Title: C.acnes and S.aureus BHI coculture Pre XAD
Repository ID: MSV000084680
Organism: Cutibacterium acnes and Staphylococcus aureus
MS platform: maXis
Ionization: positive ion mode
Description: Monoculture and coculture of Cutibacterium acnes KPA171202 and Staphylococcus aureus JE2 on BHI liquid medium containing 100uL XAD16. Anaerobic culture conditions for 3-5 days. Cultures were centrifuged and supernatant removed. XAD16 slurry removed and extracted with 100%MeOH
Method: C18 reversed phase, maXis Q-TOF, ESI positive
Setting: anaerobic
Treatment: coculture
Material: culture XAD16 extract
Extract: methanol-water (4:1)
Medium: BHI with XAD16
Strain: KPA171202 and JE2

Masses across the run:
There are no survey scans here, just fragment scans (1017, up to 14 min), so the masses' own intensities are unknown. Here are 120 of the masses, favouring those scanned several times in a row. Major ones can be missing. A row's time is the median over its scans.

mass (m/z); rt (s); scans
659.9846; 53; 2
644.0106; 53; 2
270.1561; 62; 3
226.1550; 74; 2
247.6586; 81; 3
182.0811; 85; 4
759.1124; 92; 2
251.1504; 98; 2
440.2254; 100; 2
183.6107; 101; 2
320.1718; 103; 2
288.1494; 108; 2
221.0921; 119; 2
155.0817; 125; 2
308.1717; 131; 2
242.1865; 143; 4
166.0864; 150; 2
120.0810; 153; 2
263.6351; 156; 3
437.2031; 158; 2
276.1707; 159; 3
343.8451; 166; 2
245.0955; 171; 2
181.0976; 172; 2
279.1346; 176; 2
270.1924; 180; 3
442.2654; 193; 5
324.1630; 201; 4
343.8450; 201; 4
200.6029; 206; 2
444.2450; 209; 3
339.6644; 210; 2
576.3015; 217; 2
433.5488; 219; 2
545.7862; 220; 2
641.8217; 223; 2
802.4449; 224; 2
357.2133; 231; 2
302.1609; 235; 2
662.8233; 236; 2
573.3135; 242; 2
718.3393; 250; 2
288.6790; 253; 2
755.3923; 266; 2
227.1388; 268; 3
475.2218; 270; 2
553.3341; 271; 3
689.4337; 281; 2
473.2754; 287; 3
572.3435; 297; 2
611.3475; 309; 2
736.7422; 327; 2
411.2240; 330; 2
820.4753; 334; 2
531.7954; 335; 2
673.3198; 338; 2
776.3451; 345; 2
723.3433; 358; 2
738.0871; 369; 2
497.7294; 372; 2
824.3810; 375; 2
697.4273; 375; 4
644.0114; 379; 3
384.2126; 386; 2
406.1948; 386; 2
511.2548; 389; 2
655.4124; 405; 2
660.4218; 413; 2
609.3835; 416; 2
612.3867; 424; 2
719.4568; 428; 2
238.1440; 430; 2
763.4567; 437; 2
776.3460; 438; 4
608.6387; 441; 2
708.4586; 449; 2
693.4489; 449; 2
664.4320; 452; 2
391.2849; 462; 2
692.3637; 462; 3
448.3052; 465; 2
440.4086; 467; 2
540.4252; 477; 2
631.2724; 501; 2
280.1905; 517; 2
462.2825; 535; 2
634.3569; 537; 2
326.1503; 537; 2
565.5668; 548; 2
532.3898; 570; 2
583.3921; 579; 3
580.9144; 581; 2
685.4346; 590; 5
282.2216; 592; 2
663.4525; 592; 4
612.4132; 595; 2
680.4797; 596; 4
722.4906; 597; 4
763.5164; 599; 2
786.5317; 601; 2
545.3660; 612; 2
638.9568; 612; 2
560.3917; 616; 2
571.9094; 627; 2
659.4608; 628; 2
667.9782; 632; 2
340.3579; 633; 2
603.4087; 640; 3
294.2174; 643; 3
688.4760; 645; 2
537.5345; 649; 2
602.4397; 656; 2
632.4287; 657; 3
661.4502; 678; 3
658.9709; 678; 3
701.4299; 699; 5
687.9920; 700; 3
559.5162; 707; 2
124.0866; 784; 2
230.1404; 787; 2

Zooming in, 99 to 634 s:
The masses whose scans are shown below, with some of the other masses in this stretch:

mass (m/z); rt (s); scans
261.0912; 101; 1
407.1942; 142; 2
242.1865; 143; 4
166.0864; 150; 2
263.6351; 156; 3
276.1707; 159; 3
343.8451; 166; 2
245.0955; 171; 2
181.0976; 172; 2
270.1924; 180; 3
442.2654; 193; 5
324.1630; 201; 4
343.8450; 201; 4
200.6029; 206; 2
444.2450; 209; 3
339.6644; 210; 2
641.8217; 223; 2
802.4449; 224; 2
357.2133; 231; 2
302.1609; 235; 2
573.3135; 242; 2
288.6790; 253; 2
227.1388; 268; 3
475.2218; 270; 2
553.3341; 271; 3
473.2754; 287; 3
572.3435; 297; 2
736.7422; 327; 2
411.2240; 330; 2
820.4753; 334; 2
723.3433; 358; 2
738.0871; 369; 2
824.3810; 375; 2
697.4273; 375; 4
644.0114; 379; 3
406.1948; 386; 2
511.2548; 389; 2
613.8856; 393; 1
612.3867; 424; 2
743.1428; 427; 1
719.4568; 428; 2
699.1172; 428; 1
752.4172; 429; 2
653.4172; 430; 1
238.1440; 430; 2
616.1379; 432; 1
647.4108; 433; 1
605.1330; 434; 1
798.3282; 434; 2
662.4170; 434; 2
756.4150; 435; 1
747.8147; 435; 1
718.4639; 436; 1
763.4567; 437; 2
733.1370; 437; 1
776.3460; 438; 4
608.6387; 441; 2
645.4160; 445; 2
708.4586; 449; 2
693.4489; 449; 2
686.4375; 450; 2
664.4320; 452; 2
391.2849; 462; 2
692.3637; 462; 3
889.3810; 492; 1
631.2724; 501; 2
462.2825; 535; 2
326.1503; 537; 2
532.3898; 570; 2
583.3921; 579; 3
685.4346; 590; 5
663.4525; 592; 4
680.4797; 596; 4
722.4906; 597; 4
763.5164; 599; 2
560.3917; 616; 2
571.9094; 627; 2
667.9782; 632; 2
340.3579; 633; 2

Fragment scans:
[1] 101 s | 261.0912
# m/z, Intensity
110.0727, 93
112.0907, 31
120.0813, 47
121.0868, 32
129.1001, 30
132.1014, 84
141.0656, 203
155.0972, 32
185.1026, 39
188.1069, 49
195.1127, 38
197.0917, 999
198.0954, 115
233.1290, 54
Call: Likely formula C10H16N2O4S ([M+H]+, ion C10H17N2O4S+). Confidence 0.78.
Fragment ions: 197.0917: C9H13N2O3+ (loss of CH4OS); 141.0656: C6H9N2O2+; 132.1014: C6H14NO2+; 120.0813: C8H10N+

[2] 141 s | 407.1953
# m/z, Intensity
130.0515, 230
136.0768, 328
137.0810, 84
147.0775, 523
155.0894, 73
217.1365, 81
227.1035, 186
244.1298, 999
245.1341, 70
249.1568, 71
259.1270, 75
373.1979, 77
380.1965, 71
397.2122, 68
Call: No confident match or formula.

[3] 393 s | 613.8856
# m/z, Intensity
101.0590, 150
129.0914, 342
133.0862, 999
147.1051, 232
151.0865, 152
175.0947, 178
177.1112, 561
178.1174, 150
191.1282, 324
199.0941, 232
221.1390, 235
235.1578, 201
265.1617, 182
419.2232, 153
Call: By mass alone: 151.0865 C8H11N2O+, 133.0862 C6H13O3+, 129.0914 C7H13O2+. Commonly read as 133.0862 (polyethylene glycol unit), though other structures fit.

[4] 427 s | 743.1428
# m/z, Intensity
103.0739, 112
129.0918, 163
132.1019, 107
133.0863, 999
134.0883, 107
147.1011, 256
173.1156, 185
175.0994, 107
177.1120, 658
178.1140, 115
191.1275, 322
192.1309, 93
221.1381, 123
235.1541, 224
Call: By mass alone: 133.0863 C6H13O3+, 132.1019 C6H14NO2+. Commonly read as 133.0863 (polyethylene glycol unit), though other structures fit.

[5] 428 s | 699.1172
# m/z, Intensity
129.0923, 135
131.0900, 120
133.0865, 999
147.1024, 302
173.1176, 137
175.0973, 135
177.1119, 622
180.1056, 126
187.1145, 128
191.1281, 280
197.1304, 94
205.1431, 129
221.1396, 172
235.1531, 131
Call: By mass alone: 173.1176 C9H17O3+, 133.0865 C6H13O3+. Commonly read as 133.0865 (polyethylene glycol unit), though other structures fit.

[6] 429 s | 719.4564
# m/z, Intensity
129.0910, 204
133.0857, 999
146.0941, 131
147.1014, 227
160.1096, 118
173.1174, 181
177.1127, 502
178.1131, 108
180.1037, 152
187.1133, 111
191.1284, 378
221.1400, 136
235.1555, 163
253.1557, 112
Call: By mass alone: 173.1174 C9H17O3+, 147.1014 C7H15O3+, 133.0857 C6H13O3+, 129.0910 C7H13O2+. Commonly read as 133.0857 (polyethylene glycol unit), though other structures fit.

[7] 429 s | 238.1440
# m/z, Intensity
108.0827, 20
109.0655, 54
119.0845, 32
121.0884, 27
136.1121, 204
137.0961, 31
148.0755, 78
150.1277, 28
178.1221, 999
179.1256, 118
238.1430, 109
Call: Likely formula C13H19NO3 ([M+H]+, ion C13H20NO3+). Confidence 0.86.
Fragment ions: 238.1430: precursor; 178.1221: C11H16NO+ (loss of C2H4O2); 148.0755: C9H10NO+ (loss of C4H10O2); 136.1121: C9H14N+; 109.0655: C7H9O+

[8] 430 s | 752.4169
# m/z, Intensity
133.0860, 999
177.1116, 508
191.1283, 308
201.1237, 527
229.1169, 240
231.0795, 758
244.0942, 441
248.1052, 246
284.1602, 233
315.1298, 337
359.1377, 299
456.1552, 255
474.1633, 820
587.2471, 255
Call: By mass alone: 133.0860 C6H13O3+. Commonly read as 133.0860 (polyethylene glycol unit), though other structures fit.

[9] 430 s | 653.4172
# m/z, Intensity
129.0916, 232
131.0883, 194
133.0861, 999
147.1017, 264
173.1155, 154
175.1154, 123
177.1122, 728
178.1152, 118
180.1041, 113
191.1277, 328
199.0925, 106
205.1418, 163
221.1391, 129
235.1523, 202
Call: By mass alone: 147.1017 C7H15O3+, 133.0861 C6H13O3+, 129.0916 C7H13O2+. Commonly read as 133.0861 (polyethylene glycol unit), though other structures fit.

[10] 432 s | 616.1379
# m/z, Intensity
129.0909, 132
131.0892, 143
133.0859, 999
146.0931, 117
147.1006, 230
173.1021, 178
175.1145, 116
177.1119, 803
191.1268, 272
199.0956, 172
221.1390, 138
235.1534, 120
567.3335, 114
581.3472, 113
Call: By mass alone: 133.0859 C6H13O3+, 129.0909 C7H13O2+. Commonly read as 133.0859 (polyethylene glycol unit), though other structures fit.

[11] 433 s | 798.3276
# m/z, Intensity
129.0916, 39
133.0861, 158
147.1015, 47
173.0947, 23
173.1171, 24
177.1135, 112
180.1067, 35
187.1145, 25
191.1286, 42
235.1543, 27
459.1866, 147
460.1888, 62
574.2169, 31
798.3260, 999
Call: Likely formula C35H49N7O13 ([M+Na]+, ion C35H49N7NaO13+). This ion alone may not settle the call. Confidence 0.81.
Fragment ions: 798.3260: precursor; 177.1135: C9H13N4+; 173.1171: C9H17O3+; 173.0947: C10H11N3+•; 147.1015: C7H15O3+; 133.0861: C6H13O3+; 129.0916: C7H13O2+

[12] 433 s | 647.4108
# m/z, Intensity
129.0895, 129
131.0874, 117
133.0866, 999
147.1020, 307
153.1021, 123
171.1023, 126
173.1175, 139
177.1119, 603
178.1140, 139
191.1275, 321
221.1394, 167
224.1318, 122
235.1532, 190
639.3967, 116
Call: By mass alone: 173.1175 C9H17O3+, 171.1023 C9H15O3+, 153.1021 C8H13N2O+, 147.1020 C7H15O3+, 133.0866 C6H13O3+. Commonly read as 133.0866 (polyethylene glycol unit), though other structures fit.

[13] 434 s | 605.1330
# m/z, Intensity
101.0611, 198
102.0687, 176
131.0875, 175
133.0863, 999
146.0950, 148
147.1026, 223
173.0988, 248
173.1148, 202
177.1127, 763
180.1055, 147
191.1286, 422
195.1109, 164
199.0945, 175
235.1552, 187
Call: By mass alone: 133.0863 C6H13O3+. Commonly read as 133.0863 (polyethylene glycol unit), though other structures fit.

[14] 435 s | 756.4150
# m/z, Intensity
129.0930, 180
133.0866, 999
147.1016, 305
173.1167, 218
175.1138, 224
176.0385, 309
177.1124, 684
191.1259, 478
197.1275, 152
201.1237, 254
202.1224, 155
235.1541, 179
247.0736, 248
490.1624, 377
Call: By mass alone: 147.1016 C7H15O3+, 133.0866 C6H13O3+. Commonly read as 133.0866 (polyethylene glycol unit), though other structures fit.

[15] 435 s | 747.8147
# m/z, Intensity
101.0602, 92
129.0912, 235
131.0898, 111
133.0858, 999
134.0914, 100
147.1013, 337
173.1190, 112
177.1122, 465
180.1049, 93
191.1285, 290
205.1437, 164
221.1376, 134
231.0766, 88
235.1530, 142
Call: By mass alone: 147.1013 C7H15O3+, 133.0858 C6H13O3+, 129.0912 C7H13O2+, 101.0602 C5H9O2+. Commonly read as 133.0858 (polyethylene glycol unit), though other structures fit.

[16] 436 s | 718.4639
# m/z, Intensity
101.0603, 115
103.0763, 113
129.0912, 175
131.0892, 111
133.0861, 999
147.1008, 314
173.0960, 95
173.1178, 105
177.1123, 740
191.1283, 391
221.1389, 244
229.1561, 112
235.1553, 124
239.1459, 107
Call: By mass alone: 173.1178 C9H17O3+, 133.0861 C6H13O3+, 129.0912 C7H13O2+, 101.0603 C5H9O2+. Commonly read as 133.0861 (polyethylene glycol unit), though other structures fit.

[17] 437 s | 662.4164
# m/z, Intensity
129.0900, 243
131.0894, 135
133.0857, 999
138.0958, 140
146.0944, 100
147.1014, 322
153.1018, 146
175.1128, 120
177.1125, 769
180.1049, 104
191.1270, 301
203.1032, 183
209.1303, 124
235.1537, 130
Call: By mass alone: 147.1014 C7H15O3+, 133.0857 C6H13O3+. Commonly read as 133.0857 (polyethylene glycol unit), though other structures fit.

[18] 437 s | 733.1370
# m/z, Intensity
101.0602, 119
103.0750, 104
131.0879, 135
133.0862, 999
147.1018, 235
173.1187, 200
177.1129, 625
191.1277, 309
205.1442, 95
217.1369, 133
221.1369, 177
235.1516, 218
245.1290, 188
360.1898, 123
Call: By mass alone: 147.1018 C7H15O3+, 133.0862 C6H13O3+, 101.0602 C5H9O2+. Commonly read as 133.0862 (polyethylene glycol unit), though other structures fit.

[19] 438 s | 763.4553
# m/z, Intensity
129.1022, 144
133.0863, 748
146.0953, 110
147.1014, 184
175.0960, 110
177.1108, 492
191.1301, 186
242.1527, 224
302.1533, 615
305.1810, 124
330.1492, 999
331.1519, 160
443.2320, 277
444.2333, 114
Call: By mass alone: 147.1014 C7H15O3+, 133.0863 C6H13O3+, 129.1022 C6H13N2O+. Commonly read as 133.0863 (polyethylene glycol unit), though other structures fit.

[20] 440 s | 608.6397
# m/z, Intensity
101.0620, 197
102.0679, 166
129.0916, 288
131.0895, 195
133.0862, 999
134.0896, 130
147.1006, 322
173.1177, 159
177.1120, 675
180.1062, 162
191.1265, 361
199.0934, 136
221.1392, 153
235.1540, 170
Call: By mass alone: 173.1177 C9H17O3+, 133.0862 C6H13O3+, 129.0916 C7H13O2+. Commonly read as 133.0862 (polyethylene glycol unit), though other structures fit.

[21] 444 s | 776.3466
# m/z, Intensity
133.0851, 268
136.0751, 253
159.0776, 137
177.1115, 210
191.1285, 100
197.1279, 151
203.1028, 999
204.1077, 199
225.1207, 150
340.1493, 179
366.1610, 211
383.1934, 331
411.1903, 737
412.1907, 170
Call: Elutes with scan 11, and the two masses fit one molecule, C35H49N7O13, as [M+Na]+ there and [M+H]+ here. The ion is then C35H50N7O13+.
Fragment ions: 411.1903: C23H27N2O5+; 383.1934: C17H27N4O6+; 340.1493: C15H22N3O6+; 203.1028: C8H15N2O4+; 197.1279: C10H17N2O2+; 177.1115: C8H17O4+; 136.0751: C8H10NO+; 133.0851: C6H13O3+

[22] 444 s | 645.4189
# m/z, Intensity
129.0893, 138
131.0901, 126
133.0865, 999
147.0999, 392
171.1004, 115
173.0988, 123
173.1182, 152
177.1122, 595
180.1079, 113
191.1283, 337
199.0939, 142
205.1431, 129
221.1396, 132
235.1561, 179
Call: By mass alone: 133.0865 C6H13O3+. Commonly read as 133.0865 (polyethylene glycol unit), though other structures fit.

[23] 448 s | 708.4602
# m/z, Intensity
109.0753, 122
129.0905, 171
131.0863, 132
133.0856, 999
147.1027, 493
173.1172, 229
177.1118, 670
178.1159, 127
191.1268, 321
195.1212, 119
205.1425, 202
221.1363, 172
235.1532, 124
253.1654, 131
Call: By mass alone: 173.1172 C9H17O3+, 109.0753 C6H9N2+.

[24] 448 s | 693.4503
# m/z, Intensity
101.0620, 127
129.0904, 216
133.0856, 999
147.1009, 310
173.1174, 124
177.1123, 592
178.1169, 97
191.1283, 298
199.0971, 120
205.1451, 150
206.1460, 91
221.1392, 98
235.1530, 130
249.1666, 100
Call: By mass alone: 173.1174 C9H17O3+.

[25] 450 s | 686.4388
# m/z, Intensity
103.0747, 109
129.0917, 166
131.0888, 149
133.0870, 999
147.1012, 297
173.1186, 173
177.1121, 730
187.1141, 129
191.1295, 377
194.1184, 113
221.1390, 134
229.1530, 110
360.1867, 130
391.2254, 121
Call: By mass alone: 129.0917 C7H13O2+.

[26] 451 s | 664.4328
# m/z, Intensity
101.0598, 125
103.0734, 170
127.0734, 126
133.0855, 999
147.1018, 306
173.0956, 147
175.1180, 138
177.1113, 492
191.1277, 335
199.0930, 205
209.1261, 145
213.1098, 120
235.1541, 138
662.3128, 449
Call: By mass alone: 147.1018 C7H15O3+, 101.0598 C5H9O2+.

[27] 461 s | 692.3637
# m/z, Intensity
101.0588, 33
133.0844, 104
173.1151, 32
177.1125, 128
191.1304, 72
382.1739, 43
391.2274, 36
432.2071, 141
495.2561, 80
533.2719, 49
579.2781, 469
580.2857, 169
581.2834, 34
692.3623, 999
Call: Likely formula C35H51N5O8 ([M+Na]+, ion C35H51N5NaO8+). Confidence 0.90. Likely class: Polypeptides. This ion alone may not settle the call.
Fragment ions: 692.3623: precursor; 580.2857: C31H43NNaO8+; 579.2781: C29H40N4NaO7+; 533.2719: C28H38N4NaO5+; 495.2561: C25H36N4NaO5+; 391.2274: C26H31O3+; 382.1739: C19H25N3NaO4+; 191.1304: C12H17NO+•; 101.0588: C5H9O2+

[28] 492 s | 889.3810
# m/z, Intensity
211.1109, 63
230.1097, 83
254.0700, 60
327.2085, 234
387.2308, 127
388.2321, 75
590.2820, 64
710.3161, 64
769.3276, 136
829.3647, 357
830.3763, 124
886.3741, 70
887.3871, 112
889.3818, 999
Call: Best ion formula, uncertain: C43H62NaO18+. Confidence 0.59.
Fragment ions: 889.3818: precursor; 710.3161: C35H50O15+•; 590.2820: C33H43NaO8+•; 254.0700: C17H11NaO+•; 230.1097: C18H14+•; 211.1109: C15H15O+

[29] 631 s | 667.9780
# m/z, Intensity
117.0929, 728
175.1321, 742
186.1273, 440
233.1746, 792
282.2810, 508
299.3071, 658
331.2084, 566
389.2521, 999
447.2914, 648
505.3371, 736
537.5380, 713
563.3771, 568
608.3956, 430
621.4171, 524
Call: Not annotated.

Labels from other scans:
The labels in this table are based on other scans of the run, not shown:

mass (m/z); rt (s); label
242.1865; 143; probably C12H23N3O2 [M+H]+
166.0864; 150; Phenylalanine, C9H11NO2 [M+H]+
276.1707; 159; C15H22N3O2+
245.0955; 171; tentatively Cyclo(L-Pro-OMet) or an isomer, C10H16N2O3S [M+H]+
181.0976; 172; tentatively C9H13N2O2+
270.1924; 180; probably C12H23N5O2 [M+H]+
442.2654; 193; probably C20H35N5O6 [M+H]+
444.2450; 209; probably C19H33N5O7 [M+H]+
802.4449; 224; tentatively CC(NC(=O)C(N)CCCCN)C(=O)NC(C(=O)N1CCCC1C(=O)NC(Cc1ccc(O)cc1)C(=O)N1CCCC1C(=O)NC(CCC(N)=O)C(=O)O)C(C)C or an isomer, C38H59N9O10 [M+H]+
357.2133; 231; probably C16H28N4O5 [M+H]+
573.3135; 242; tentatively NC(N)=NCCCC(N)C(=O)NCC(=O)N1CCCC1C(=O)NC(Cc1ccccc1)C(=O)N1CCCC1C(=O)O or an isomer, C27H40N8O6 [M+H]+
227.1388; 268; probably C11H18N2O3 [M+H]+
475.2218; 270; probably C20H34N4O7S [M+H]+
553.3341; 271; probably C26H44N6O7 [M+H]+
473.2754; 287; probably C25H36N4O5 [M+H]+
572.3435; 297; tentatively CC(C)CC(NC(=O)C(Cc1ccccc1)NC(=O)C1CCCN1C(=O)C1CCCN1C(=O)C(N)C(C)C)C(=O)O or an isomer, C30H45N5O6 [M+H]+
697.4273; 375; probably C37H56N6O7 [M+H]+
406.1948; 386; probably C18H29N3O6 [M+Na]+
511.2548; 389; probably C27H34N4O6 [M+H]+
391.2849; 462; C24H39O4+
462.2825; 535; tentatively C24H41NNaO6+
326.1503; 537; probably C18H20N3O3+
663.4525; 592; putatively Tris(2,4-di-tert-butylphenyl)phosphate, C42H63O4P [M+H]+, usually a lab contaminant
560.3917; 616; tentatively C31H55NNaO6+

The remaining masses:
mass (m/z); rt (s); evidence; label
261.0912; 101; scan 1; probably C10H16N2O4S [M+H]+
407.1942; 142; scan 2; unknown
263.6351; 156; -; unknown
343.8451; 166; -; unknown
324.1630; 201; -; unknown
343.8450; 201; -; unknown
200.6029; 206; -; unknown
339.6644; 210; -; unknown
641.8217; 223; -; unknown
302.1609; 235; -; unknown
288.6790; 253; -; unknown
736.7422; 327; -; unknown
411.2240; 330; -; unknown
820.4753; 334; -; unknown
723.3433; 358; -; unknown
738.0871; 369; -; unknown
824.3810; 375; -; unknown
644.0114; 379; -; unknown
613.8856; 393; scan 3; unknown
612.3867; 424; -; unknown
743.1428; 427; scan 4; unknown
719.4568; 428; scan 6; unknown
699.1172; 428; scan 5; unknown
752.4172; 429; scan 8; unknown
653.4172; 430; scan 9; unknown
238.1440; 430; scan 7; probably C13H19NO3 [M+H]+
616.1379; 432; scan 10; unknown
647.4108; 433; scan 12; unknown
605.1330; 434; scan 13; unknown
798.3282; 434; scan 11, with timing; probably [M+Na]+ of the molecule that gives 776.3460 (C35H49N7O13)
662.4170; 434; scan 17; unknown
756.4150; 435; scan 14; unknown
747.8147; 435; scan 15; unknown
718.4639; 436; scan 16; unknown
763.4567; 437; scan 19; unknown
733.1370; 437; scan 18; unknown
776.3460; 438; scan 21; probably C35H49N7O13 [M+H]+
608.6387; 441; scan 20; unknown
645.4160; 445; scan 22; unknown
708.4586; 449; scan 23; unknown
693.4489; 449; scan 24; unknown
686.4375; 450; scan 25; unknown
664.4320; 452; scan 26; unknown
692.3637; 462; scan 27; probably C35H51N5O8 [M+Na]+
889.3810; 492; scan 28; tentatively C43H62NaO18+
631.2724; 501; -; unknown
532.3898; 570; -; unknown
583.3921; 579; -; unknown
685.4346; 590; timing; probably [M+Na]+ of the molecule that gives 663.4525 (putatively Tris(2,4-di-tert-butylphenyl)phosphate), usually a lab contaminant
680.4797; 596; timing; probably [M+NH4]+ of the molecule that gives 663.4525 (putatively Tris(2,4-di-tert-butylphenyl)phosphate), usually a lab contaminant
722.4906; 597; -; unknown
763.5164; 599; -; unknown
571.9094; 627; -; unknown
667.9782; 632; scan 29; unknown
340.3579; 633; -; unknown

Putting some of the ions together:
- At 438 s, 2 masses probably come from one molecule, C35H49N7O13: 776.3460 [M+H]+ and 798.3282 [M+Na]+.
- At 592 s, 3 masses probably come from one molecule, putatively Tris(2,4-di-tert-butylphenyl)phosphate (C42H63O4P), usually a lab contaminant: 663.4525 [M+H]+, 685.4346 [M+Na]+ and 680.4797 [M+NH4]+.